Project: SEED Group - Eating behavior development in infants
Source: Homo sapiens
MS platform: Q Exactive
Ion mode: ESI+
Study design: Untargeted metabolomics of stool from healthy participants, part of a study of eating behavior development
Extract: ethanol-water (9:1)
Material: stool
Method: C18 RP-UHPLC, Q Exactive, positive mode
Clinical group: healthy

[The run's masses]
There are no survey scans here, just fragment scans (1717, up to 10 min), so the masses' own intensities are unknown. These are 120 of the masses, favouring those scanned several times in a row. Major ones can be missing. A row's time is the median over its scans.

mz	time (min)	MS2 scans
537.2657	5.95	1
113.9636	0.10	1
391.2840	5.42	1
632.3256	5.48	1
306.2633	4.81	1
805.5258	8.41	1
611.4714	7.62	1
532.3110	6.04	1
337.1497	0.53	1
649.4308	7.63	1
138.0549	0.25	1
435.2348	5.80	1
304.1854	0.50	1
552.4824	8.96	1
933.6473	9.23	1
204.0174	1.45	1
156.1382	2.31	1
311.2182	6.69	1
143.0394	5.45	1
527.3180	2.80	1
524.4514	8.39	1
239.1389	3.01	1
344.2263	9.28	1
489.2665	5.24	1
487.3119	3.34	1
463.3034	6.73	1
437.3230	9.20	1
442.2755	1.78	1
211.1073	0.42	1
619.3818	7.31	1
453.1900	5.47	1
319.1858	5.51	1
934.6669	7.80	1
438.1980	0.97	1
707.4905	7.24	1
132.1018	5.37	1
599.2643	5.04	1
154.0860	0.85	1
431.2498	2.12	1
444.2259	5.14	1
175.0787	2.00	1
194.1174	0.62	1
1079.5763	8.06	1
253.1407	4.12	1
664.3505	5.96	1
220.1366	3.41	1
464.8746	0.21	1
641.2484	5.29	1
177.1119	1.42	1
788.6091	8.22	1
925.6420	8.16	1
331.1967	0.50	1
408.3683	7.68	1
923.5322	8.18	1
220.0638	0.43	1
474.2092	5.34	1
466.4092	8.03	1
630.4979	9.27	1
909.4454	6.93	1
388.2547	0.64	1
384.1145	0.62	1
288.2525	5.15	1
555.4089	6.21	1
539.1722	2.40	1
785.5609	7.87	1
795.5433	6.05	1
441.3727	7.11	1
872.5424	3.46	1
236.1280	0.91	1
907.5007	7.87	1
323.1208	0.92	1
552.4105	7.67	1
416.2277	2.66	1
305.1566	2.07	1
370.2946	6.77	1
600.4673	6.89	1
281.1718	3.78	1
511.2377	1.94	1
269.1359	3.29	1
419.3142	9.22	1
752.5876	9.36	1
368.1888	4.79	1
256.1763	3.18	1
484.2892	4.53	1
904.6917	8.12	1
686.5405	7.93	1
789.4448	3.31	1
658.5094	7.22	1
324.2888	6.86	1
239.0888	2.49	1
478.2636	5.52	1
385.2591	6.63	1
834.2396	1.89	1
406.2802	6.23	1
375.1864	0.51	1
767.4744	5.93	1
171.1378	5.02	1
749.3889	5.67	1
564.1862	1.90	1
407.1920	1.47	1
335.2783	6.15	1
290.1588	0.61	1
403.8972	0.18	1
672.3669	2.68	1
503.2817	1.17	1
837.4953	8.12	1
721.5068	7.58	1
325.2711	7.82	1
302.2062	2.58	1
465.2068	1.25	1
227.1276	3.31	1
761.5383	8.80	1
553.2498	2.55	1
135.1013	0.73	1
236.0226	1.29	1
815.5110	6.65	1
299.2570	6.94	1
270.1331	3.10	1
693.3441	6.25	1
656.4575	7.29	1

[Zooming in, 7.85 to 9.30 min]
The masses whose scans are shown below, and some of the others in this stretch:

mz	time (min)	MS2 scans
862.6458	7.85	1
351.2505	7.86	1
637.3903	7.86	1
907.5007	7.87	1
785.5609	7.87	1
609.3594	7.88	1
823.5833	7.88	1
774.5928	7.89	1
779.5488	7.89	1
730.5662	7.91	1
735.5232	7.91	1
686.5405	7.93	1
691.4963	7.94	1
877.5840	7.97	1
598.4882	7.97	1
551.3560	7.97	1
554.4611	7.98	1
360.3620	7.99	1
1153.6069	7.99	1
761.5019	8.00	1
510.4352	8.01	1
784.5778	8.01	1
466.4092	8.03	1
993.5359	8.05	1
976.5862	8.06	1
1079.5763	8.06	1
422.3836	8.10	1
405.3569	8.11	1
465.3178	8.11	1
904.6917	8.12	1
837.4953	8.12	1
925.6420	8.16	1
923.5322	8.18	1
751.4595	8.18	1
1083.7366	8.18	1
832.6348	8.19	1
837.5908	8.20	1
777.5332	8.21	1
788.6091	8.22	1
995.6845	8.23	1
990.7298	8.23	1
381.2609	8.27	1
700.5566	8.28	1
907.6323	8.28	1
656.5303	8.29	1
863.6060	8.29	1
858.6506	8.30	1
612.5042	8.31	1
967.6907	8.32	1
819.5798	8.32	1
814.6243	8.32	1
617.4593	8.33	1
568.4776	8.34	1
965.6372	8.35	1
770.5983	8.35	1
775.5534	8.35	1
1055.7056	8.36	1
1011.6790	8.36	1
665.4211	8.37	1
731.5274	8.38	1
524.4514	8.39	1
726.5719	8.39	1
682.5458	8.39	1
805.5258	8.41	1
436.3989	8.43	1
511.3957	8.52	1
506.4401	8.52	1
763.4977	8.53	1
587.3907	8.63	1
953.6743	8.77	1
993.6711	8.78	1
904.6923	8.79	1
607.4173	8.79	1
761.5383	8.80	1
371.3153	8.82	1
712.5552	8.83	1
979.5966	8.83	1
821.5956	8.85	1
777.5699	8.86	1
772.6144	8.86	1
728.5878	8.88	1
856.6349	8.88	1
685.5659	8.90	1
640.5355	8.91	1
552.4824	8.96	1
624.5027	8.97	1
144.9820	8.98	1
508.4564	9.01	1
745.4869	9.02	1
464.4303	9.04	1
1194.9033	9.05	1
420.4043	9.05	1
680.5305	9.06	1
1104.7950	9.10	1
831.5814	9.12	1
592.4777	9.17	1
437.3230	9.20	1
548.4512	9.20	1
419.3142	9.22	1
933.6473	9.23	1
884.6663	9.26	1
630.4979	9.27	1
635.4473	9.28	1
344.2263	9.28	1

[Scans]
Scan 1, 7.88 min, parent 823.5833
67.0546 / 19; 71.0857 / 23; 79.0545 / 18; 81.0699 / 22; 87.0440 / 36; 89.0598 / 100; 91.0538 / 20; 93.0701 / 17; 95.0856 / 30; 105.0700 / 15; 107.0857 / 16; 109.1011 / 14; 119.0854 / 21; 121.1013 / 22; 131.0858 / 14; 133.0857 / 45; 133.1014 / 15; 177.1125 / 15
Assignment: Small ions: 131.0858 C10H11+, 121.1013 C9H13+, 119.0854 C9H11+, 109.1011 C8H13+, 107.0857 C8H11+, 105.0700 C8H9+, 95.0856 C7H11+, 93.0701 C7H9+, 91.0538 C7H7+, 89.0598 C4H9O2+, 87.0440 C4H7O2+, 81.0699 C6H9+, 79.0545 C6H7+, 71.0857 C5H11+, 67.0546 C5H7+.

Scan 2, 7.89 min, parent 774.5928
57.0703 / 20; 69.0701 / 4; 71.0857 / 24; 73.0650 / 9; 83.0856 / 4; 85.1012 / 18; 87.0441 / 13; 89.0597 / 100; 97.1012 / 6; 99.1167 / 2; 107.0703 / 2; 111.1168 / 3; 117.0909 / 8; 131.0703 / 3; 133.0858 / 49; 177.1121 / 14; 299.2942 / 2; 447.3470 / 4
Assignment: C39H84NO13+; most likely C39H80O13 as [M+NH4]+. No structure assigned. Class: Organooxygen compounds.
Chance of each structure for C39H80O13 [M+NH4]+:
CCCCCCCCCCCCCCCOCCOCCOCCOCCOCCOCCOCCOCCOCCOCCOCCOCCO: 49%
other: 51%
Annotated peaks:
57.0703: C4H9+
71.0857: C5H11+
73.0650: C4H9O+
83.0856: C6H11+
85.1012: C6H13+
87.0441: C4H7O2+
89.0597: C4H9O2+
97.1012: C7H13+
117.0909: C6H13O2+
177.1121: C8H17O4+

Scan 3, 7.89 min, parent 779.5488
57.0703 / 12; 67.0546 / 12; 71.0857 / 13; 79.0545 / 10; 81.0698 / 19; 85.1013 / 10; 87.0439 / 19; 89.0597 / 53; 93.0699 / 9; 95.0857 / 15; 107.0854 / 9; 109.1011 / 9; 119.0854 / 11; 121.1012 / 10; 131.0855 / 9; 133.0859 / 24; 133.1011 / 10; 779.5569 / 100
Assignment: Appears at about the same time as scan 2, and together they fit one molecule, C39H80O13, as [M+NH4]+ there and [M+Na]+ here. Without that clue: Small ions: 131.0855 C10H11+, 121.1012 C9H13+, 119.0854 C9H11+, 109.1011 C8H13+, 107.0854 C8H11+, 95.0857 C7H11+, 93.0699 C7H9+, 89.0597 C4H9O2+, 87.0439 C4H7O2+, 85.1013 C6H13+, 81.0698 C6H9+, 79.0545 C6H7+, 71.0857 C5H11+, 67.0546 C5H7+, 57.0703 C4H9+.

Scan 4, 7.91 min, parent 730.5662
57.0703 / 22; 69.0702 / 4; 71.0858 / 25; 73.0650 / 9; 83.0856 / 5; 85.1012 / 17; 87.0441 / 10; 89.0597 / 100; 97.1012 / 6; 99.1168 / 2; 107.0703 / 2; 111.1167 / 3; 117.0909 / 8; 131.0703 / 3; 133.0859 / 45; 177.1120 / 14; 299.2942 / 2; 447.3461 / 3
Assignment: [M+NH4]+ of C37H76O12; a weak lead is CCCCCCCCCCCCCCCOCCOCCOCCOCCOCCOCCOCCOCCOCCOCCOCCO or something close to it.
Annotated peaks:
57.0703: C4H9+
71.0858: C5H11+
73.0650: C4H9O+
83.0856: C6H11+
85.1012: C6H13+
87.0441: C4H7O2+
89.0597: C4H9O2+
97.1012: C7H13+
117.0909: C6H13O2+
177.1120: C8H17O4+

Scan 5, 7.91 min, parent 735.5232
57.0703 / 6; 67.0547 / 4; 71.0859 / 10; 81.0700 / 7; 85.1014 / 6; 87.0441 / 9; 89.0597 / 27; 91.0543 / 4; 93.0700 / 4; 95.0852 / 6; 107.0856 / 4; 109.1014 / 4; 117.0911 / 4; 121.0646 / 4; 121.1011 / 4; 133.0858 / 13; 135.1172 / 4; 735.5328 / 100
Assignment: Elutes with scan 4, and the two masses fit one molecule, C37H76O12, as [M+NH4]+ there and [M+Na]+ here. From this scan alone: Ranked ion formulas (unconfirmed): C39H75O12+, score 0.54. If right, neutral C39H74O12, [M+H]+. Under C39H75O12+: assigned ions: 135.1172 C10H15+, 121.1011 C9H13+, 121.0646 C8H9O+, 117.0911 C6H13O2+, 109.1014 C8H13+, 107.0856 C8H11+, 95.0852 C7H11+, 93.0700 C7H9+, 91.0543 C7H7+, 89.0597 C4H9O2+, 87.0441 C4H7O2+, 85.1014 C6H13+, 81.0700 C6H9+, 71.0859 C5H11+, 67.0547 C5H7+, 57.0703 C4H9+.

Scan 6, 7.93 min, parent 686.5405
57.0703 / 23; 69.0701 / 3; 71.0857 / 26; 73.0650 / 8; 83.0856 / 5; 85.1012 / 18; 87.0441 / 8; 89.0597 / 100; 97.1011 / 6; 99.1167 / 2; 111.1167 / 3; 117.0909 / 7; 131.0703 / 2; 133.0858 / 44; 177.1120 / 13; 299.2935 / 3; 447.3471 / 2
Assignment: [M+NH4]+ of C35H72O11; a weak lead is CCCCCCCCCCCCCCCOCCOCCOCCOCCOCCOCCOCCOCCOCCOCCO or something close to it. Class: Organooxygen compounds.
Chance of each structure for C35H72O11 [M+NH4]+:
CCCCCCCCCCCCCCCOCCOCCOCCOCCOCCOCCOCCOCCOCCOCCO: 40%
other: 60%
Annotated peaks:
57.0703: C4H9+
71.0857: C5H11+
73.0650: C4H9O+
83.0856: C6H11+
85.1012: C6H13+
87.0441: C4H7O2+
89.0597: C4H9O2+
97.1011: C7H13+
117.0909: C6H13O2+
177.1120: C8H17O4+

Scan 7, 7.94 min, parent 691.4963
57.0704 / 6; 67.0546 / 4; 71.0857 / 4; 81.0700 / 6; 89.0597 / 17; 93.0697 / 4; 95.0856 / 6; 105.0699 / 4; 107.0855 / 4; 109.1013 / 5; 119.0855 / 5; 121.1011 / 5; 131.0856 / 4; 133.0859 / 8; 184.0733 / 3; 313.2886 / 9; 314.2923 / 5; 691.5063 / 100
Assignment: Comes out with scan 6, and the two masses fit one molecule, C35H72O11, as [M+NH4]+ there and [M+Na]+ here. [M+Na]+ of C35H72O11; a weak lead is CCCCCCCCCCCCCCCOCCOCCOCCOCCOCCOCCOCCOCCOCCOCCO or something close to it. Class: Organooxygen compounds. Another ion of the same compound would help confirm this.
Annotated peaks:
57.0704: C4H9+
67.0546: C5H7+
71.0857: C5H11+
81.0700: C6H9+
89.0597: C4H9O2+
93.0697: C7H9+
95.0856: C7H11+
105.0699: C8H9+
107.0855: C8H11+
109.1013: C8H13+
119.0855: C9H11+
121.1011: C9H13+
131.0856: C10H11+
313.2886: C23H37+

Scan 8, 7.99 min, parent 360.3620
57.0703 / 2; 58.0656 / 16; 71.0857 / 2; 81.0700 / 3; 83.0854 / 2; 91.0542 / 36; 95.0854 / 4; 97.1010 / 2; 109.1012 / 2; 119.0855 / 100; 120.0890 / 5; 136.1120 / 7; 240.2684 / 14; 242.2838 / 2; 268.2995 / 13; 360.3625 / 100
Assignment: C25H46N+; most likely C25H46N as [M]+. No structure assigned. Class: Benzene and substituted derivatives.
Chance of each structure for C25H46N [M]+:
(4-ethylphenyl)methyl-dimethyl-tetradecylazanium, CCCCCCCCCCCCCC[N+](C)(C)Cc1ccc(CC)cc1: 49%
Cetalkonium, CCCCCCCCCCCCCCCC[N+](C)(C)Cc1ccccc1: 13%
other: 38%
Annotated peaks:
58.0656: C3H8N+
91.0542: C7H7+
95.0854: C7H11+
119.0855: C9H11+
136.1120: C9H14N+
240.2684: C16H34N+
268.2995: C18H38N+
360.3625: precursor

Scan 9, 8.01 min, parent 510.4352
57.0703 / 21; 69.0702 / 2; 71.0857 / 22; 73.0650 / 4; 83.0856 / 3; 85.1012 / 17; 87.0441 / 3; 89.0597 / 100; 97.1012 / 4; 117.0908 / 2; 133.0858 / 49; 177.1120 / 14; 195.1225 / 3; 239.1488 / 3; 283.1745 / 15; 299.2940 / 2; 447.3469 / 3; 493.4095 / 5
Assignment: C27H60NO7+; most likely C27H56O7 as [M+NH4]+. No structure assigned. Class: Organooxygen compounds.
Chance of each structure for C27H56O7 [M+NH4]+:
CCCCCCCCCCCCCCCOCCOCCOCCOCCOCCOCCO: 50%
other: 50%
Annotated peaks:
57.0703: C4H9+
71.0857: C5H11+
85.1012: C6H13+
283.1745: C12H27O7+
493.4095: C27H57O7+

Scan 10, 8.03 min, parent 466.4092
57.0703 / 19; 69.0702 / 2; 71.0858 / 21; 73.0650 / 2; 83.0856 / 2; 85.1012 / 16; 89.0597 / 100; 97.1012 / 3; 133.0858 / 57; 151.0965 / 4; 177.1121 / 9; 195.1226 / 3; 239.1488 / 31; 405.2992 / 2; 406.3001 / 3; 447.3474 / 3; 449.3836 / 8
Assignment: [M+NH4]+ of C25H52O6; a weak lead is CCCCCCCCCCCCCCCOCCOCCOCCOCCOCCO or something close to it. Class: Organooxygen compounds.
Annotated peaks:
57.0703: C4H9+
71.0858: C5H11+
85.1012: C6H13+
151.0965: C6H15O4+
239.1488: C10H23O6+
449.3836: C25H53O6+

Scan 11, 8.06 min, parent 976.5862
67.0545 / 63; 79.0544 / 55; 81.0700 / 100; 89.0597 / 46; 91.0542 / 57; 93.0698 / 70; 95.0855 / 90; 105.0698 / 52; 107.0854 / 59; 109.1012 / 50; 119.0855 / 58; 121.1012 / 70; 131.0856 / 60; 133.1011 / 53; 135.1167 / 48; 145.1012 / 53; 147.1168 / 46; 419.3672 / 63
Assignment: Level 4: C49H82O18 | [M+NH4]+.
Annotated peaks:
67.0545: C5H7+
79.0544: C6H7+
81.0700: C6H9+
89.0597: C4H9O2+
91.0542: C7H7+
93.0698: C7H9+
95.0855: C7H11+
105.0698: C8H9+
107.0854: C8H11+
109.1012: C8H13+
119.0855: C9H11+
121.1012: C9H13+
131.0856: C10H11+
135.1167: C10H15+
145.1012: C11H13+
147.1168: C11H15+
419.3672: C31H47+

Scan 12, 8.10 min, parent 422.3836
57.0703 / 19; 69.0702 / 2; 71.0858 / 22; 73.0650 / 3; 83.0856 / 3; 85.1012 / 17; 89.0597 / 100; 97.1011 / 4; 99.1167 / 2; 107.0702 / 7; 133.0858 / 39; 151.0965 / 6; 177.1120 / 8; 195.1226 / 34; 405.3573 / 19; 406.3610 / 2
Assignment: [M+NH4]+ of C23H48O5; probably 2-[2-[2-(2-pentadecoxyethoxy)ethoxy]ethoxy]ethanol, CCCCCCCCCCCCCCCOCCOCCOCCOCCO or a near isomer. Class: Organooxygen compounds.
Annotated peaks:
57.0703: C4H9+
71.0858: C5H11+
85.1012: C6H13+
107.0702: C4H11O3+
151.0965: C6H15O4+
195.1226: C8H19O5+
405.3573: C23H49O5+

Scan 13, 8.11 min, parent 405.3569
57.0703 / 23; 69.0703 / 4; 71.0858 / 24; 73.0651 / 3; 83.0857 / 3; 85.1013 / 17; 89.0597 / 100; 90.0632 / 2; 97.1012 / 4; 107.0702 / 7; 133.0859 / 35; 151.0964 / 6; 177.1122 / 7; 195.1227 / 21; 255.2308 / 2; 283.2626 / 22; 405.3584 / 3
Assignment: Comes out with scan 12, and the two masses fit one molecule, C23H48O5, as [M+NH4]+ there and [M+H]+ here. So this ion is probably C23H49O5+.
Annotated peaks:
57.0703: C4H9+
71.0858: C5H11+
85.1013: C6H13+
107.0702: C4H11O3+
151.0964: C6H15O4+
195.1227: C8H19O5+
405.3584: precursor

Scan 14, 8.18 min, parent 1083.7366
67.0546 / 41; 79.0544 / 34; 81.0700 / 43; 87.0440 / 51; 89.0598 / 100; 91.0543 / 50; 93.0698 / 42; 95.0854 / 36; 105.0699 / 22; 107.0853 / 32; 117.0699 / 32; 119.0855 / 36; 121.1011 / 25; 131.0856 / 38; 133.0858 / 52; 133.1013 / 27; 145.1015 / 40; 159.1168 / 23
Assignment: Small ions: 159.1168 C12H15+, 145.1015 C11H13+, 131.0856 C10H11+, 121.1011 C9H13+, 119.0855 C9H11+, 117.0699 C9H9+, 107.0853 C8H11+, 105.0699 C8H9+, 95.0854 C7H11+, 93.0698 C7H9+, 91.0543 C7H7+, 89.0598 C4H9O2+, 87.0440 C4H7O2+, 81.0700 C6H9+, 79.0544 C6H7+, 67.0546 C5H7+.

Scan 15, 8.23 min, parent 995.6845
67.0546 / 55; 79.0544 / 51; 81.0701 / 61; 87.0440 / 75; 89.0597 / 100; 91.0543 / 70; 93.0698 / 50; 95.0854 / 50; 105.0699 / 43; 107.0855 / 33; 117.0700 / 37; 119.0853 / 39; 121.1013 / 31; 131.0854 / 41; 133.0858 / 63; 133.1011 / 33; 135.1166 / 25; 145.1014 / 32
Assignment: Small ions: 145.1014 C11H13+, 135.1166 C10H15+, 131.0854 C10H11+, 121.1013 C9H13+, 119.0853 C9H11+, 117.0700 C9H9+, 107.0855 C8H11+, 105.0699 C8H9+, 95.0854 C7H11+, 93.0698 C7H9+, 91.0543 C7H7+, 89.0597 C4H9O2+, 87.0440 C4H7O2+, 81.0701 C6H9+, 79.0544 C6H7+, 67.0546 C5H7+.

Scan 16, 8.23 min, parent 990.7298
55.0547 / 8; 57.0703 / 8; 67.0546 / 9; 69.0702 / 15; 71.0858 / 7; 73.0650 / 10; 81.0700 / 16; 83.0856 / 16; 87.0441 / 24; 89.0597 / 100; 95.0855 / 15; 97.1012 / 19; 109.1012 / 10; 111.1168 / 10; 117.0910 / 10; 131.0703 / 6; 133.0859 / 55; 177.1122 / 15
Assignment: Small ions: 131.0703 C6H11O3+, 117.0910 C6H13O2+, 111.1168 C8H15+, 109.1012 C8H13+, 97.1012 C7H13+, 95.0855 C7H11+, 89.0597 C4H9O2+, 87.0441 C4H7O2+, 83.0856 C6H11+, 81.0700 C6H9+, 73.0650 C4H9O+, 71.0858 C5H11+, 69.0702 C5H9+, 67.0546 C5H7+, 57.0703 C4H9+, 55.0547 C4H7+.

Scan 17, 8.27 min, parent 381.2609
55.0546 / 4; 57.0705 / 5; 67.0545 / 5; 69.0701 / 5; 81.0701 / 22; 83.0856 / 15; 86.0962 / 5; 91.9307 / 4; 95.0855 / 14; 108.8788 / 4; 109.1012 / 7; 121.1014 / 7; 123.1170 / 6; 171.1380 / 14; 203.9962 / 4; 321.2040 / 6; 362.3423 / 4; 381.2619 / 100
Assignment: Small ions: 171.1380 C10H19O2+, 123.1170 C9H15+, 121.1014 C9H13+, 109.1012 C8H13+, 95.0855 C7H11+, 86.0962 C5H12N+, 83.0856 C6H11+, 81.0701 C6H9+, 69.0701 C5H9+, 67.0545 C5H7+, 57.0705 C4H9+, 55.0546 C4H7+.

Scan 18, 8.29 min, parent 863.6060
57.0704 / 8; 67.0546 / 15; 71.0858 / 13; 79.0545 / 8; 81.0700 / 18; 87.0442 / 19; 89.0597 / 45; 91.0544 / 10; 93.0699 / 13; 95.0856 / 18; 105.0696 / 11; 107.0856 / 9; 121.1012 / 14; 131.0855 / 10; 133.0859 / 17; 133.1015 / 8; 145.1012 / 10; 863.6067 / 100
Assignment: C44H88NaO14+; most likely C44H88O14 as [M+Na]+. No structure assigned. Another ion of the same compound would help confirm this.
Annotated peaks:
57.0704: C4H9+
67.0546: C5H7+
71.0858: C5H11+
79.0545: C6H7+
81.0700: C6H9+
87.0442: C4H7O2+
89.0597: C4H9O2+
91.0544: C7H7+
93.0699: C7H9+
95.0856: C7H11+
105.0696: C8H9+
107.0856: C8H11+
121.1012: C9H13+
131.0855: C10H11+
145.1012: C11H13+
863.6067: precursor

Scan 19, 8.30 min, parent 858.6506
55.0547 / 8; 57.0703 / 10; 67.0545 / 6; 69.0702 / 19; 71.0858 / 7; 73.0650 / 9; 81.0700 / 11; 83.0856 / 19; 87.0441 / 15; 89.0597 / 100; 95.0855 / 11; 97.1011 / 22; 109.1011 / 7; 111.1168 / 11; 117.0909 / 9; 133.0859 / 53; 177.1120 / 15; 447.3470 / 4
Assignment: Elutes with scan 18, and together they fit one molecule, C44H88O14, as [M+Na]+ there and [M+NH4]+ here. That would make the ion C44H92NO14+.
Chance of each structure for C44H88O14 [M+NH4]+:
CCCCCCCCC=CCCCCCCCCOCCOCCOCCOCCOCCOCCOCCOCCOCCOCCOCCOCCOCCO (in silico): 14%
other: 86%
Annotated peaks:
55.0547: C4H7+
57.0703: C4H9+
67.0545: C5H7+
69.0702: C5H9+
71.0858: C5H11+
73.0650: C4H9O+
81.0700: C6H9+
83.0856: C6H11+
87.0441: C4H7O2+
89.0597: C4H9O2+
95.0855: C7H11+
97.1011: C7H13+
109.1011: C8H13+
111.1168: C8H15+
117.0909: C6H13O2+
177.1120: C8H17O4+
447.3470: C28H47O4+

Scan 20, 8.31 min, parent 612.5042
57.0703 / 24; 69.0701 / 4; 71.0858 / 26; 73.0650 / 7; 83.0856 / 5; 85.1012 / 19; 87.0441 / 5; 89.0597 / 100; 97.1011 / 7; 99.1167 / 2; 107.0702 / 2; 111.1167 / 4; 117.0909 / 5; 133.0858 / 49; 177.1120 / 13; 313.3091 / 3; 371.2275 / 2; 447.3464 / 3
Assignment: [M+NH4]+ of C32H66O9; a weak lead is CCCCCCCCCCCCOCCOCCOCCOCCOCCOCCOCCOCCOCCCC or something close to it. Class: Organooxygen compounds.
Annotated peaks:
57.0703: C4H9+
71.0858: C5H11+
73.0650: C4H9O+
83.0856: C6H11+
85.1012: C6H13+
87.0441: C4H7O2+
97.1011: C7H13+
117.0909: C6H13O2+

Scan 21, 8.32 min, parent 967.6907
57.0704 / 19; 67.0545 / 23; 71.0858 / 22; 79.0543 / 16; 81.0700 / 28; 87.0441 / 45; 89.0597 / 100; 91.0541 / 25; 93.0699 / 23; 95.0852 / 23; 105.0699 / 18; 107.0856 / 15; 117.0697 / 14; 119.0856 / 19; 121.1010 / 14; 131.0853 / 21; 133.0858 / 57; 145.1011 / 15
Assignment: Small ions: 145.1011 C11H13+, 131.0853 C10H11+, 121.1010 C9H13+, 119.0856 C9H11+, 117.0697 C9H9+, 107.0856 C8H11+, 105.0699 C8H9+, 95.0852 C7H11+, 93.0699 C7H9+, 91.0541 C7H7+, 89.0597 C4H9O2+, 87.0441 C4H7O2+, 81.0700 C6H9+, 79.0543 C6H7+, 71.0858 C5H11+, 67.0545 C5H7+, 57.0704 C4H9+.

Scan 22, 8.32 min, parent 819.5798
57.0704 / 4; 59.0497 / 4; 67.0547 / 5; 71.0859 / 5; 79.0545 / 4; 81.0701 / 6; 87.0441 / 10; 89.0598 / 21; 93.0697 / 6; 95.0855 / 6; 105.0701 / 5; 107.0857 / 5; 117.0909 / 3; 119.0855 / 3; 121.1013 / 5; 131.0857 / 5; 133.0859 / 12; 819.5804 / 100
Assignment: C42H84NaO13+; most likely C42H84O13 as [M+Na]+. No structure assigned. Class: Organooxygen compounds. Another ion of the same compound would help confirm this.
Annotated peaks:
57.0704: C4H9+
59.0497: C3H7O+
67.0547: C5H7+
71.0859: C5H11+
79.0545: C6H7+
81.0701: C6H9+
87.0441: C4H7O2+
89.0598: C4H9O2+
93.0697: C7H9+
95.0855: C7H11+
105.0701: C8H9+
107.0857: C8H11+
117.0909: C6H13O2+
119.0855: C9H11+
121.1013: C9H13+
131.0857: C10H11+
819.5804: precursor

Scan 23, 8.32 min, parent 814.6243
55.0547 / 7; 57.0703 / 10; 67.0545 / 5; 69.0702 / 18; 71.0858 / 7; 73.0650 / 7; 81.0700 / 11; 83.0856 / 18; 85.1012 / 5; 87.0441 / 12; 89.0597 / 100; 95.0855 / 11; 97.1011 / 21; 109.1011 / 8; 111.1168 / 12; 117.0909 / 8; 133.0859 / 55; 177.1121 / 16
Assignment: Appears at about the same time as scan 22, and together they fit one molecule, C42H84O13, as [M+Na]+ there and [M+NH4]+ here. The ion is then C42H88NO13+.
Chance of each structure for C42H84O13 [M+NH4]+:
CCCCCCCCC=CCCCCCCCCOCCOCCOCCOCCOCCOCCOCCOCCOCCOCCOCCOCCO (in silico): 14%
other: 86%
Annotated peaks:
55.0547: C4H7+
57.0703: C4H9+
67.0545: C5H7+
69.0702: C5H9+
71.0858: C5H11+
73.0650: C4H9O+
81.0700: C6H9+
83.0856: C6H11+
85.1012: C6H13+
87.0441: C4H7O2+
89.0597: C4H9O2+
95.0855: C7H11+
97.1011: C7H13+
109.1011: C8H13+
111.1168: C8H15+
117.0909: C6H13O2+
177.1121: C8H17O4+

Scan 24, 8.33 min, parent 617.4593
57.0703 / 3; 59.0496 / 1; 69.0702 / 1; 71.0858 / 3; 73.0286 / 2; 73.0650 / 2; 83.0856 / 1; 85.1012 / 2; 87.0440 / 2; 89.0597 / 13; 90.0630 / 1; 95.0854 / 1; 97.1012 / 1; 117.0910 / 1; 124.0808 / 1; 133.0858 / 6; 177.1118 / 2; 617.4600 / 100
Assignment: Comes out with scan 20, and together they fit one molecule, C32H66O9, as [M+NH4]+ there and [M+Na]+ here. Going by this scan only: [M+Na]+ of C32H66O9; a weak lead is CCCCCCCCCCCCCCCCOCCOCCOCCOCCOCCOCCOCCOCCO or something close to it. Another ion of the same compound would help confirm this.
Annotated peaks:
57.0703: C4H9+
59.0496: C3H7O+
69.0702: C5H9+
71.0858: C5H11+
73.0286: C3H5O2+
73.0650: C4H9O+
83.0856: C6H11+
85.1012: C6H13+
87.0440: C4H7O2+
95.0854: C7H11+
97.1012: C7H13+
117.0910: C6H13O2+
617.4600: precursor

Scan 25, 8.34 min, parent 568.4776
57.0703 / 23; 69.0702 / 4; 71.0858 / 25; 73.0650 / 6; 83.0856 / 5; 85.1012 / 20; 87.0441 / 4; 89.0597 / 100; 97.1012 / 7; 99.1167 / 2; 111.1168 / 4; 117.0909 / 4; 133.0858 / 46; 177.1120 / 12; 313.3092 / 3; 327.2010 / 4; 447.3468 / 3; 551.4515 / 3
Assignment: [M+NH4]+ of C30H62O8; a weak lead is CCCCCCCCCCCCCCCCOCCOCCOCCOCCOCCOCCOCCO or something close to it. Class: Organooxygen compounds.
Annotated peaks:
57.0703: C4H9+
71.0858: C5H11+
73.0650: C4H9O+
83.0856: C6H11+
85.1012: C6H13+
97.1012: C7H13+
117.0909: C6H13O2+
327.2010: C14H31O8+

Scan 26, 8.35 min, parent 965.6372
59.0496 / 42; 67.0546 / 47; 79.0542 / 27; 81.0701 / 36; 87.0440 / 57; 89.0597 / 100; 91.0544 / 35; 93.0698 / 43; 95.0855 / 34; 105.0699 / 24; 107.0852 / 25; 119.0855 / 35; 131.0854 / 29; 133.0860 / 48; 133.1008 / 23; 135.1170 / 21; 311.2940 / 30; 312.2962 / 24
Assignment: Small ions: 135.1170 C10H15+, 131.0854 C10H11+, 119.0855 C9H11+, 107.0852 C8H11+, 105.0699 C8H9+, 95.0855 C7H11+, 93.0698 C7H9+, 91.0544 C7H7+, 89.0597 C4H9O2+, 87.0440 C4H7O2+, 81.0701 C6H9+, 79.0542 C6H7+, 67.0546 C5H7+, 59.0496 C3H7O+.

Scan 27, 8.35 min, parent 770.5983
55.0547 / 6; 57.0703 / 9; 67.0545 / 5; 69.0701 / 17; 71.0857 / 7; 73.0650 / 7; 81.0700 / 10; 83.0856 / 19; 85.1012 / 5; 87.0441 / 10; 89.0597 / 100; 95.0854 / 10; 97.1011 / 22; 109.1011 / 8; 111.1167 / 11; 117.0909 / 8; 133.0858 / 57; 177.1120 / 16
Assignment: C40H84NO12+; most likely C40H80O12 as [M+NH4]+. No structure assigned. Class: Organooxygen compounds.
Chance of each structure for C40H80O12 [M+NH4]+:
CCCCCCCCC=CCCCCCCCCOCCOCCOCCOCCOCCOCCOCCOCCOCCOCCOCCO (in silico): 20%
other: 80%
Annotated peaks:
55.0547: C4H7+
57.0703: C4H9+
67.0545: C5H7+
69.0701: C5H9+
71.0857: C5H11+
73.0650: C4H9O+
81.0700: C6H9+
83.0856: C6H11+
85.1012: C6H13+
87.0441: C4H7O2+
89.0597: C4H9O2+
95.0854: C7H11+
97.1011: C7H13+
109.1011: C8H13+
111.1167: C8H15+
117.0909: C6H13O2+
177.1120: C8H17O4+

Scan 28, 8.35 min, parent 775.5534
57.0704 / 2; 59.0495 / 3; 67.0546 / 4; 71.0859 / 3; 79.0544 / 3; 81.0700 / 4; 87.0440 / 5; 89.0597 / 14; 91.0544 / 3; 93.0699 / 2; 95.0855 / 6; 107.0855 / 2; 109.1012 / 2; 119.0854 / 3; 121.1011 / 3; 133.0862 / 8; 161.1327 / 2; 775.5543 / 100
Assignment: Appears at about the same time as scan 27, and the two masses fit one molecule, C40H80O12, as [M+NH4]+ there and [M+Na]+ here. The ion is then C40H80NaO12+.
Annotated peaks:
57.0704: C4H9+
59.0495: C3H7O+
67.0546: C5H7+
71.0859: C5H11+
79.0544: C6H7+
81.0700: C6H9+
87.0440: C4H7O2+
89.0597: C4H9O2+
91.0544: C7H7+
93.0699: C7H9+
95.0855: C7H11+
107.0855: C8H11+
109.1012: C8H13+
119.0854: C9H11+
121.1011: C9H13+
161.1327: C12H17+
775.5543: precursor

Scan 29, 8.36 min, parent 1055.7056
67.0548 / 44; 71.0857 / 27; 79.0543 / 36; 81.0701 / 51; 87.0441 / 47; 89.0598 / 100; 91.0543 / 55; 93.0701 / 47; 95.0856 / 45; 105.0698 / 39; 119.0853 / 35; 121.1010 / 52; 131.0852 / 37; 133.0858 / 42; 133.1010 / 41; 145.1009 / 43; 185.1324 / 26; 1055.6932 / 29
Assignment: C52H104NaO19+; most likely C52H104O19 as [M+Na]+. No structure assigned. Another ion of the same compound would help confirm this.
Annotated peaks:
67.0548: C5H7+
71.0857: C5H11+
79.0543: C6H7+
81.0701: C6H9+
87.0441: C4H7O2+
89.0598: C4H9O2+
91.0543: C7H7+
93.0701: C7H9+
95.0856: C7H11+
105.0698: C8H9+
119.0853: C9H11+
121.1010: C9H13+
131.0852: C10H11+
145.1009: C11H13+
185.1324: C14H17+
1055.6932: precursor

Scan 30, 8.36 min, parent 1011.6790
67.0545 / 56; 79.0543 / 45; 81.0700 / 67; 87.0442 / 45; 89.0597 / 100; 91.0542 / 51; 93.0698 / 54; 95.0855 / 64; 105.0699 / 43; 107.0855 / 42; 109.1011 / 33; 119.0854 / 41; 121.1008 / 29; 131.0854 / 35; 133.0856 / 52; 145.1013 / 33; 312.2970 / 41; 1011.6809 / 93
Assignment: C50H100NaO18+; most likely C50H100O18 as [M+Na]+. No structure assigned. Another ion of the same compound would help confirm this.
Annotated peaks:
67.0545: C5H7+
79.0543: C6H7+
81.0700: C6H9+
87.0442: C4H7O2+
89.0597: C4H9O2+
91.0542: C7H7+
93.0698: C7H9+
95.0855: C7H11+
105.0699: C8H9+
107.0855: C8H11+
109.1011: C8H13+
119.0854: C9H11+
121.1008: C9H13+
131.0854: C10H11+
145.1013: C11H13+
1011.6809: precursor

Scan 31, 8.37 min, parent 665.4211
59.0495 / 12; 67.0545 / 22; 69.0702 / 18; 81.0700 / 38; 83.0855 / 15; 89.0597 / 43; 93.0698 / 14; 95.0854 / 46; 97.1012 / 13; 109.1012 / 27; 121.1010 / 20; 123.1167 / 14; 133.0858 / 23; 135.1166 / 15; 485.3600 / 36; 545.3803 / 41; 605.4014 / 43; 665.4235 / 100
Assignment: Tentative composition C35H62NaO10+.
Annotated peaks:
59.0495: C3H7O+
67.0545: C5H7+
69.0702: C5H9+
81.0700: C6H9+
83.0855: C6H11+
93.0698: C7H9+
95.0854: C7H11+
97.1012: C7H13+
109.1012: C8H13+
121.1010: C9H13+
123.1167: C9H15+
135.1166: C10H15+
485.3600: C29H50NaO4+
545.3803: C31H54NaO6+
605.4014: C33H58NaO8+
665.4235: precursor

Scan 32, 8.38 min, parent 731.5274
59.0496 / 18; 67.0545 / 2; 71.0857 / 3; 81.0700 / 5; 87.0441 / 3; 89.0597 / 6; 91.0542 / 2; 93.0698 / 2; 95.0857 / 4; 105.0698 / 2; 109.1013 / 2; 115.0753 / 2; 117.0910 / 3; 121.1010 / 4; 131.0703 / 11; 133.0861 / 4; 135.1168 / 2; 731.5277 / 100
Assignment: [M+Na]+ of C38H76O11; a weak lead is CCCCCCCCC=CCCCCCCCCOCCOCCOCCOCCOCCOCCOCCOCCOCCOCCO or something close to it. Class: Organooxygen compounds. Another ion of the same compound would help confirm this.
Annotated peaks:
59.0496: C3H7O+
67.0545: C5H7+
71.0857: C5H11+
81.0700: C6H9+
87.0441: C4H7O2+
91.0542: C7H7+
93.0698: C7H9+
95.0857: C7H11+
105.0698: C8H9+
109.1013: C8H13+
115.0753: C6H11O2+
117.0910: C6H13O2+
121.1010: C9H13+
131.0703: C6H11O3+
135.1168: C10H15+
731.5277: precursor

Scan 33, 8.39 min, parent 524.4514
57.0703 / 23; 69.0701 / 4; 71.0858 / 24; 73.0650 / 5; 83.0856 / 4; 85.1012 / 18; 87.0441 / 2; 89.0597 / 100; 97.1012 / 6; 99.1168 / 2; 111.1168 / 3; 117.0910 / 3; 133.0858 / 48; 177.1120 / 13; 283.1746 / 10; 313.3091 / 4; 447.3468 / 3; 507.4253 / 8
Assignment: [M+NH4]+ of C28H58O7; a weak lead is CCCCCCCCCCCCCCCCOCCOCCOCCOCCOCCOCCO or something close to it. Class: Organooxygen compounds.
Annotated peaks:
57.0703: C4H9+
71.0858: C5H11+
73.0650: C4H9O+
85.1012: C6H13+
97.1012: C7H13+
283.1746: C12H27O7+
507.4253: C28H59O7+

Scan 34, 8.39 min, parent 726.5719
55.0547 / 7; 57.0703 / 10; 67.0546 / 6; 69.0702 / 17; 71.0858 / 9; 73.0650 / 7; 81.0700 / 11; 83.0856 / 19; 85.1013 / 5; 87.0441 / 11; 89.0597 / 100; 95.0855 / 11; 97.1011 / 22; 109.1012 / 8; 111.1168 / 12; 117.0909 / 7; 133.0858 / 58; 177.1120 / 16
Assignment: Elutes with scan 32, and the two masses fit one molecule, C38H76O11, as [M+Na]+ there and [M+NH4]+ here. [M+NH4]+ of C38H76O11; a weak lead is CCCCCCCCC=CCCCCCCCCOCCOCCOCCOCCOCCOCCOCCOCCOCCOCCO or something close to it. Class: Organooxygen compounds.
Annotated peaks:
55.0547: C4H7+
57.0703: C4H9+
67.0546: C5H7+
69.0702: C5H9+
71.0858: C5H11+
73.0650: C4H9O+
81.0700: C6H9+
83.0856: C6H11+
85.1013: C6H13+
87.0441: C4H7O2+
95.0855: C7H11+
97.1011: C7H13+
109.1012: C8H13+
111.1168: C8H15+
117.0909: C6H13O2+

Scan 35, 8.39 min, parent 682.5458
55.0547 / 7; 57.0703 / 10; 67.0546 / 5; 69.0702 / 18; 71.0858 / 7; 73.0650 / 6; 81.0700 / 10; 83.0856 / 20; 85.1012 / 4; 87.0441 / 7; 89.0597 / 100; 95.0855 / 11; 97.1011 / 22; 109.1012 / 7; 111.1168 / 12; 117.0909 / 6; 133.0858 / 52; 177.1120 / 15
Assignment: [M+NH4]+ of C36H72O10; a weak lead is CCCCCCCCC=CCCCCCCCCOCCOCCOCCOCCOCCOCCOCCOCCOCCO or something close to it. Class: Organooxygen compounds.
Annotated peaks:
55.0547: C4H7+
57.0703: C4H9+
67.0546: C5H7+
69.0702: C5H9+
71.0858: C5H11+
73.0650: C4H9O+
81.0700: C6H9+
83.0856: C6H11+
85.1012: C6H13+
87.0441: C4H7O2+
95.0855: C7H11+
97.1011: C7H13+
109.1012: C8H13+
111.1168: C8H15+
117.0909: C6H13O2+

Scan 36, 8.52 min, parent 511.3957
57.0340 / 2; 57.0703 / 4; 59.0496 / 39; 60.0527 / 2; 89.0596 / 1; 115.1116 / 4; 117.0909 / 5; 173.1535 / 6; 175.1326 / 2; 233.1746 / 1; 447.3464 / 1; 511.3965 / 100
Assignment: [M+Na]+ of C28H56O6; a weak lead is CCCCCCCCC=CCCCCCCCCOCCOCCOCCOCCOCCO or something close to it. Class: Organooxygen compounds. Another ion of the same compound would help confirm this.
Annotated peaks:
57.0340: C3H5O+
57.0703: C4H9+
59.0496: C3H7O+
115.1116: C7H15O+
117.0909: C6H13O2+
173.1535: C10H21O2+
175.1326: C9H19O3+
511.3965: precursor

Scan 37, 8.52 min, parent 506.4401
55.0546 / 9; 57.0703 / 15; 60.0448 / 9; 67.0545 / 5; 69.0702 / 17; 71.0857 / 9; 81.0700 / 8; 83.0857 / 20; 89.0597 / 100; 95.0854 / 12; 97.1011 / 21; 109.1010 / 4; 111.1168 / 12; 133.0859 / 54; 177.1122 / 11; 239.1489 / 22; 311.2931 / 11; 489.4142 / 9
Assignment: Elutes with scan 36, and together they fit one molecule, C28H56O6, as [M+Na]+ there and [M+NH4]+ here. So this ion is probably C28H60NO6+.
Annotated peaks:
55.0546: C4H7+
57.0703: C4H9+
67.0545: C5H7+
69.0702: C5H9+
71.0857: C5H11+
81.0700: C6H9+
83.0857: C6H11+
95.0854: C7H11+
97.1011: C7H13+
111.1168: C8H15+
239.1489: C10H23O6+
489.4142: C28H57O6+

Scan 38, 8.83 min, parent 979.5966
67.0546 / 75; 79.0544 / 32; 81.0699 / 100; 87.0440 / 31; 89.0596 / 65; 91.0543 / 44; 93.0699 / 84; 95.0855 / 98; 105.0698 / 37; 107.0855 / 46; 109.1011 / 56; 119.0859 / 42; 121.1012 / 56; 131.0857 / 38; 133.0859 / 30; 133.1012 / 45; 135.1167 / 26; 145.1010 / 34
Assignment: Ion C48H87N2O18+; neutral C48H86N2O18, RDBE 7; structure open.
Annotated peaks:
67.0546: C5H7+
79.0544: C6H7+
81.0699: C6H9+
87.0440: C4H7O2+
89.0596: C4H9O2+
91.0543: C7H7+
93.0699: C7H9+
95.0855: C7H11+
105.0698: C8H9+
107.0855: C8H11+
109.1011: C8H13+
119.0859: C9H11+
121.1012: C9H13+
131.0857: C10H11+
135.1167: C10H15+
145.1010: C11H13+

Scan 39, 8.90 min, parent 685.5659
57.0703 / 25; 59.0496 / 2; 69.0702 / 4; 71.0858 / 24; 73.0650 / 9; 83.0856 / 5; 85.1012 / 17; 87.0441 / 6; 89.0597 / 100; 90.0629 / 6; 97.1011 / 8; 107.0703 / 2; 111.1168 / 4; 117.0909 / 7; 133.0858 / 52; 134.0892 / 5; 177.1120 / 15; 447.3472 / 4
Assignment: [M+NH4]+ of C36H74O10; a weak lead is CCCCCCCCCCCCOCC(C)OCC(C)OCC(C)OCC(C)OCC(C)OCC(C)OCCOCCOCCO or something close to it. Class: Organooxygen compounds. The selected precursor is its M+1 isotope peak.

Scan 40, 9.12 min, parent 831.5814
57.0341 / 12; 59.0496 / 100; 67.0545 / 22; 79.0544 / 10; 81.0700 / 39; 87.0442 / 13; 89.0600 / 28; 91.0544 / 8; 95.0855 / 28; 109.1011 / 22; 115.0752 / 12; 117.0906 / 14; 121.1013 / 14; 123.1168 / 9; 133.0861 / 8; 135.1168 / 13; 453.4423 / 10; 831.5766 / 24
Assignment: Small ions: 135.1168 C10H15+, 123.1168 C9H15+, 121.1013 C9H13+, 115.0752 C6H11O2+, 109.1011 C8H13+, 95.0855 C7H11+, 91.0544 C7H7+, 89.0600 C4H9O2+, 87.0442 C4H7O2+, 81.0700 C6H9+, 79.0544 C6H7+, 67.0545 C5H7+, 59.0496 C3H7O+, 57.0341 C3H5O+.

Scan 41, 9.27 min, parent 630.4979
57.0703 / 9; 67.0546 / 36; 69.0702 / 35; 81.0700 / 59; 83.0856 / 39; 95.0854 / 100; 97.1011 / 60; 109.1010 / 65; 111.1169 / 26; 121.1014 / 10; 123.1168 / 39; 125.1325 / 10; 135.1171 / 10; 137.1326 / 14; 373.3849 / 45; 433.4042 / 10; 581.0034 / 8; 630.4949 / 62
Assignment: Small ions: 137.1326 C10H17+, 135.1171 C10H15+, 125.1325 C9H17+, 123.1168 C9H15+, 121.1014 C9H13+, 111.1169 C8H15+, 109.1010 C8H13+, 97.1011 C7H13+, 95.0854 C7H11+, 83.0856 C6H11+, 81.0700 C6H9+, 69.0702 C5H9+, 67.0546 C5H7+, 57.0703 C4H9+. Ranked ion formulas (unconfirmed): C41H64N3O2+, score 0.13.

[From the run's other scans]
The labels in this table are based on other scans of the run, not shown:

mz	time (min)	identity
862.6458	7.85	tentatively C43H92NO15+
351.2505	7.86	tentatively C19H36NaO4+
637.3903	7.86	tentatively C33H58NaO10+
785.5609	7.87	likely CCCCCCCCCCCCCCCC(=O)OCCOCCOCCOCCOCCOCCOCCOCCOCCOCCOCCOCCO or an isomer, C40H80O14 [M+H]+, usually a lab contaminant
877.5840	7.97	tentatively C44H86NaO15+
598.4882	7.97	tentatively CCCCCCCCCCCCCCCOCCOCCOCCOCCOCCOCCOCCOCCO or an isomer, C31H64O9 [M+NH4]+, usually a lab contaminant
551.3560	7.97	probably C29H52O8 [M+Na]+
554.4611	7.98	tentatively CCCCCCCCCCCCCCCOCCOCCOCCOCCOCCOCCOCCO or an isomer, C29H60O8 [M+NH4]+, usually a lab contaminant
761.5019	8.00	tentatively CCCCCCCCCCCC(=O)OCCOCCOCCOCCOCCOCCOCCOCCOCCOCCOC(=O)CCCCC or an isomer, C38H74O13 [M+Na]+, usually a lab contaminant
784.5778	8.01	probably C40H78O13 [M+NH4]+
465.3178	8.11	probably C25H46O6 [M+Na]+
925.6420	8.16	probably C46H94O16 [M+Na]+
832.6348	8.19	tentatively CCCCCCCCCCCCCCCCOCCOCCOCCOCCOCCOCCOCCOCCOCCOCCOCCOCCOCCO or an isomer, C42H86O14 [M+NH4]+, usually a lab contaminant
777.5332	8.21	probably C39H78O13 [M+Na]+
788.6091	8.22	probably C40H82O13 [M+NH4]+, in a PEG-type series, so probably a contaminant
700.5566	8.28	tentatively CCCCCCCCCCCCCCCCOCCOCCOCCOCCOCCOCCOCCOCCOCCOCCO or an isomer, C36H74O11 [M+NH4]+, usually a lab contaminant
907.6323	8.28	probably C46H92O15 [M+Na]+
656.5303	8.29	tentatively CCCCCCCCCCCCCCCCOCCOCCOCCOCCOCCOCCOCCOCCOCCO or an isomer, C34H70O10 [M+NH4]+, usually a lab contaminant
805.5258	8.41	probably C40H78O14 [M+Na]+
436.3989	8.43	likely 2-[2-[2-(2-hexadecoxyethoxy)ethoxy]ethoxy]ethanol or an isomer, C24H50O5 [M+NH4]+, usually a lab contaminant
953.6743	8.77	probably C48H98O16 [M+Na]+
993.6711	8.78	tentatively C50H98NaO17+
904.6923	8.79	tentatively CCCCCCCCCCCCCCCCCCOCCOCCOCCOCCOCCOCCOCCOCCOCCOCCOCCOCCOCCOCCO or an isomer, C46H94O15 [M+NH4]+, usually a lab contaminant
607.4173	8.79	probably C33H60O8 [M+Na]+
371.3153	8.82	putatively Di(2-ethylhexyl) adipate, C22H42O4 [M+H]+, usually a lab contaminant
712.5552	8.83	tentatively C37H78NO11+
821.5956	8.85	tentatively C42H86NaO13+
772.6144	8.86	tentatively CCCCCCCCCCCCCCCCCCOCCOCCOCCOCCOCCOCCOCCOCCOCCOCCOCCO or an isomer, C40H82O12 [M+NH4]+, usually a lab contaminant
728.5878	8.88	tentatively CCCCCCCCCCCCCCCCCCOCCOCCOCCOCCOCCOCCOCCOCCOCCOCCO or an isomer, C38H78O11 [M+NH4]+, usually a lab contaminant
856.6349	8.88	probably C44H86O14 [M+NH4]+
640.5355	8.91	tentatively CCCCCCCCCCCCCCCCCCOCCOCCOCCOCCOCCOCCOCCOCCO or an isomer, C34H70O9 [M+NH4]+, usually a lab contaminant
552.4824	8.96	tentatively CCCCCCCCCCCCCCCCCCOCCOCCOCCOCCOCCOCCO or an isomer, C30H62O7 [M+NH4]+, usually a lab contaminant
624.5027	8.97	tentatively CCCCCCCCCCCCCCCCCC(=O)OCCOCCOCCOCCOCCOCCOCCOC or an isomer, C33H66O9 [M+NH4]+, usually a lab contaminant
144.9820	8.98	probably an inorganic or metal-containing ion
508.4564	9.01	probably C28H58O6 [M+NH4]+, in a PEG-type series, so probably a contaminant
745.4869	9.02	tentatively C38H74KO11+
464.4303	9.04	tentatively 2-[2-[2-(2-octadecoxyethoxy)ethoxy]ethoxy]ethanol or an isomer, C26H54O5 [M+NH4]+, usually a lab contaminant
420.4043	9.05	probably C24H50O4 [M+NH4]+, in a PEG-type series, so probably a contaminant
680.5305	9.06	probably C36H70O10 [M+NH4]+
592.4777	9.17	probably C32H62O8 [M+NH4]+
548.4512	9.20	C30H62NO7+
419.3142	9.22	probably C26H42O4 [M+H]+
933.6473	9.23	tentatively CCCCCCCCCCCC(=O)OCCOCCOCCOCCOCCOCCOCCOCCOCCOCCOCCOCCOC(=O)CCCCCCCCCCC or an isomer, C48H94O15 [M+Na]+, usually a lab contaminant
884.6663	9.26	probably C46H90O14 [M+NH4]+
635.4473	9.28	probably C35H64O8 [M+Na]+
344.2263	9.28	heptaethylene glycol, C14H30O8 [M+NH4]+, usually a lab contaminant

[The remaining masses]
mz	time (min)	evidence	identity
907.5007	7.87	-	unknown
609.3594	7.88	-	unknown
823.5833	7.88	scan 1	unknown
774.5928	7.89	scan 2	probably C39H80O13 [M+NH4]+
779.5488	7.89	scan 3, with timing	probably [M+Na]+ of the molecule that gives 774.5928 (C39H80O13)
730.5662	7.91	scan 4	tentatively CCCCCCCCCCCCCCCOCCOCCOCCOCCOCCOCCOCCOCCOCCOCCOCCO or an isomer, C37H76O12 [M+NH4]+, usually a lab contaminant
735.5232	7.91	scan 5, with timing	probably [M+Na]+ of the molecule that gives 730.5662 (C37H76O12), usually a lab contaminant
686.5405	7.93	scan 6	tentatively CCCCCCCCCCCCCCCOCCOCCOCCOCCOCCOCCOCCOCCOCCOCCO or an isomer, C35H72O11 [M+NH4]+, usually a lab contaminant
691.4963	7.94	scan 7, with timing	probably [M+Na]+ of the molecule that gives 686.5405 (C35H72O11), usually a lab contaminant
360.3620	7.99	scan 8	probably C25H46N [M]+
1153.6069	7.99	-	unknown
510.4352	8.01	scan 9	probably C27H56O7 [M+NH4]+
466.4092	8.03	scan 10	tentatively CCCCCCCCCCCCCCCOCCOCCOCCOCCOCCO or an isomer, C25H52O6 [M+NH4]+, usually a lab contaminant
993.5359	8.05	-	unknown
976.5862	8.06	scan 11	probably C49H82O18 [M+NH4]+
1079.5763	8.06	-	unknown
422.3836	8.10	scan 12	likely 2-[2-[2-(2-pentadecoxyethoxy)ethoxy]ethoxy]ethanol or an isomer, C23H48O5 [M+NH4]+, usually a lab contaminant
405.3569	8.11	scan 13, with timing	probably [M+H]+ of the molecule that gives 422.3836 (C23H48O5), usually a lab contaminant
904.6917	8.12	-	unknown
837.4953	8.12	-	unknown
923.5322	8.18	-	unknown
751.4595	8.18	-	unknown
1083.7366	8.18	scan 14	unknown
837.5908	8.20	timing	probably [M+Na]+ of the molecule that gives 832.6348 (C42H86O14), usually a lab contaminant
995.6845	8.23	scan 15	unknown
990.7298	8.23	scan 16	unknown
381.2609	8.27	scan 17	unknown
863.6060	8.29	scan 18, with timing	probably [M+Na]+ of the molecule that gives 858.6506 (C44H88O14), in a PEG-type series, so probably a contaminant
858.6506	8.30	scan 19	probably C44H88O14 [M+NH4]+, in a PEG-type series, so probably a contaminant
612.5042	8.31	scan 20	tentatively CCCCCCCCCCCCOCCOCCOCCOCCOCCOCCOCCOCCOCCCC or an isomer, C32H66O9 [M+NH4]+, usually a lab contaminant
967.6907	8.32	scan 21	unknown
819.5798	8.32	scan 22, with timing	probably [M+Na]+ of the molecule that gives 814.6243 (C42H84O13), in a PEG-type series, so probably a contaminant
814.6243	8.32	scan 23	probably C42H84O13 [M+NH4]+, in a PEG-type series, so probably a contaminant
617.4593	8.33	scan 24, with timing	tentatively CCCCCCCCCCCCCCCCOCCOCCOCCOCCOCCOCCOCCOCCO or an isomer, C32H66O9 [M+Na]+, usually a lab contaminant, though it may just be [M+Na]+ of the molecule that gives 612.5042 (tentatively CCCCCCCCCCCCOCCOCCOCCOCCOCCOCCOCCOCCOCCCC or an isomer), usually a lab contaminant
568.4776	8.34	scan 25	tentatively CCCCCCCCCCCCCCCCOCCOCCOCCOCCOCCOCCOCCO or an isomer, C30H62O8 [M+NH4]+, usually a lab contaminant
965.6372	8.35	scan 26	unknown
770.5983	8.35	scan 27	probably C40H80O12 [M+NH4]+, in a PEG-type series, so probably a contaminant
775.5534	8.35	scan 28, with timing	probably [M+Na]+ of the molecule that gives 770.5983 (C40H80O12), in a PEG-type series, so probably a contaminant
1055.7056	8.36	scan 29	probably C52H104O19 [M+Na]+
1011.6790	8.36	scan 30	probably C50H100O18 [M+Na]+
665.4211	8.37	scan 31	tentatively C35H62NaO10+
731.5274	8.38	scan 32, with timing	probably [M+Na]+ of the molecule that gives 726.5719 (C38H76O11), usually a lab contaminant
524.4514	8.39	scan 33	tentatively CCCCCCCCCCCCCCCCOCCOCCOCCOCCOCCOCCO or an isomer, C28H58O7 [M+NH4]+, usually a lab contaminant
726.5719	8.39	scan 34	tentatively CCCCCCCCC=CCCCCCCCCOCCOCCOCCOCCOCCOCCOCCOCCOCCOCCO or an isomer, C38H76O11 [M+NH4]+, usually a lab contaminant
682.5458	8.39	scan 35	tentatively CCCCCCCCC=CCCCCCCCCOCCOCCOCCOCCOCCOCCOCCOCCOCCO or an isomer, C36H72O10 [M+NH4]+, usually a lab contaminant
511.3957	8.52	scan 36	tentatively CCCCCCCCC=CCCCCCCCCOCCOCCOCCOCCOCCO or an isomer, C28H56O6 [M+Na]+, usually a lab contaminant
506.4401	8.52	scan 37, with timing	probably [M+NH4]+ of the molecule that gives 511.3957 (tentatively CCCCCCCCC=CCCCCCCCCOCCOCCOCCOCCOCCO or an isomer), usually a lab contaminant
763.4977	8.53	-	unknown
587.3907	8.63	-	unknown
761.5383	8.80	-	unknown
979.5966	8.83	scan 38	C48H87N2O18+
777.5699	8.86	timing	probably [M+Na]+ of the molecule that gives 772.6144 (C40H82O12), usually a lab contaminant
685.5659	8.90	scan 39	perhaps an isotope peak of C36H78NO10+
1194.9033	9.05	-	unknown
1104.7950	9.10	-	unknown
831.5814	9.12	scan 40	unknown
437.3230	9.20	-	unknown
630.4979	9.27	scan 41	unknown

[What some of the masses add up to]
- At 7.89 min, 2 masses probably come from one molecule, C39H80O13: 774.5928 [M+NH4]+ and 779.5488 [M+Na]+.
- At 7.91 min, 2 masses probably come from one molecule, tentatively CCCCCCCCCCCCCCCOCCOCCOCCOCCOCCOCCOCCOCCOCCOCCOCCO or an isomer (C37H76O12), usually a lab contaminant: 730.5662 [M+NH4]+ and 735.5232 [M+Na]+.
- At 7.93 min, 2 masses probably come from one molecule, tentatively CCCCCCCCCCCCCCCOCCOCCOCCOCCOCCOCCOCCOCCOCCOCCO or an isomer (C35H72O11), usually a lab contaminant: 686.5405 [M+NH4]+ and 691.4963 [M+Na]+.
- At 8.10 min, 2 masses probably come from one molecule, likely 2-[2-[2-(2-pentadecoxyethoxy)ethoxy]ethoxy]ethanol or an isomer (C23H48O5), usually a lab contaminant: 422.3836 [M+NH4]+ and 405.3569 [M+H]+.
- At 8.19 min, 2 masses probably come from one molecule, tentatively CCCCCCCCCCCCCCCCOCCOCCOCCOCCOCCOCCOCCOCCOCCOCCOCCOCCOCCO or an isomer (C42H86O14), usually a lab contaminant: 832.6348 [M+NH4]+ and 837.5908 [M+Na]+.
- At 8.30 min, 2 masses probably come from one molecule, C44H88O14, in a PEG-type series, so probably a contaminant: 858.6506 [M+NH4]+ and 863.6060 [M+Na]+.
- At 8.32 min, 2 masses probably come from one molecule, C42H84O13, in a PEG-type series, so probably a contaminant: 814.6243 [M+NH4]+ and 819.5798 [M+Na]+.
- At 8.35 min, 2 masses probably come from one molecule, C40H80O12, in a PEG-type series, so probably a contaminant: 770.5983 [M+NH4]+ and 775.5534 [M+Na]+.
- At 8.39 min, 2 masses probably come from one molecule, tentatively CCCCCCCCC=CCCCCCCCCOCCOCCOCCOCCOCCOCCOCCOCCOCCOCCO or an isomer (C38H76O11), usually a lab contaminant: 726.5719 [M+NH4]+ and 731.5274 [M+Na]+.
- At 8.52 min, 2 masses probably come from one molecule, tentatively CCCCCCCCC=CCCCCCCCCOCCOCCOCCOCCOCCO or an isomer (C28H56O6), usually a lab contaminant: 511.3957 [M+Na]+ and 506.4401 [M+NH4]+.
- At 8.86 min, 2 masses probably come from one molecule, tentatively CCCCCCCCCCCCCCCCCCOCCOCCOCCOCCOCCOCCOCCOCCOCCOCCOCCO or an isomer (C40H82O12), usually a lab contaminant: 772.6144 [M+NH4]+ and 777.5699 [M+Na]+.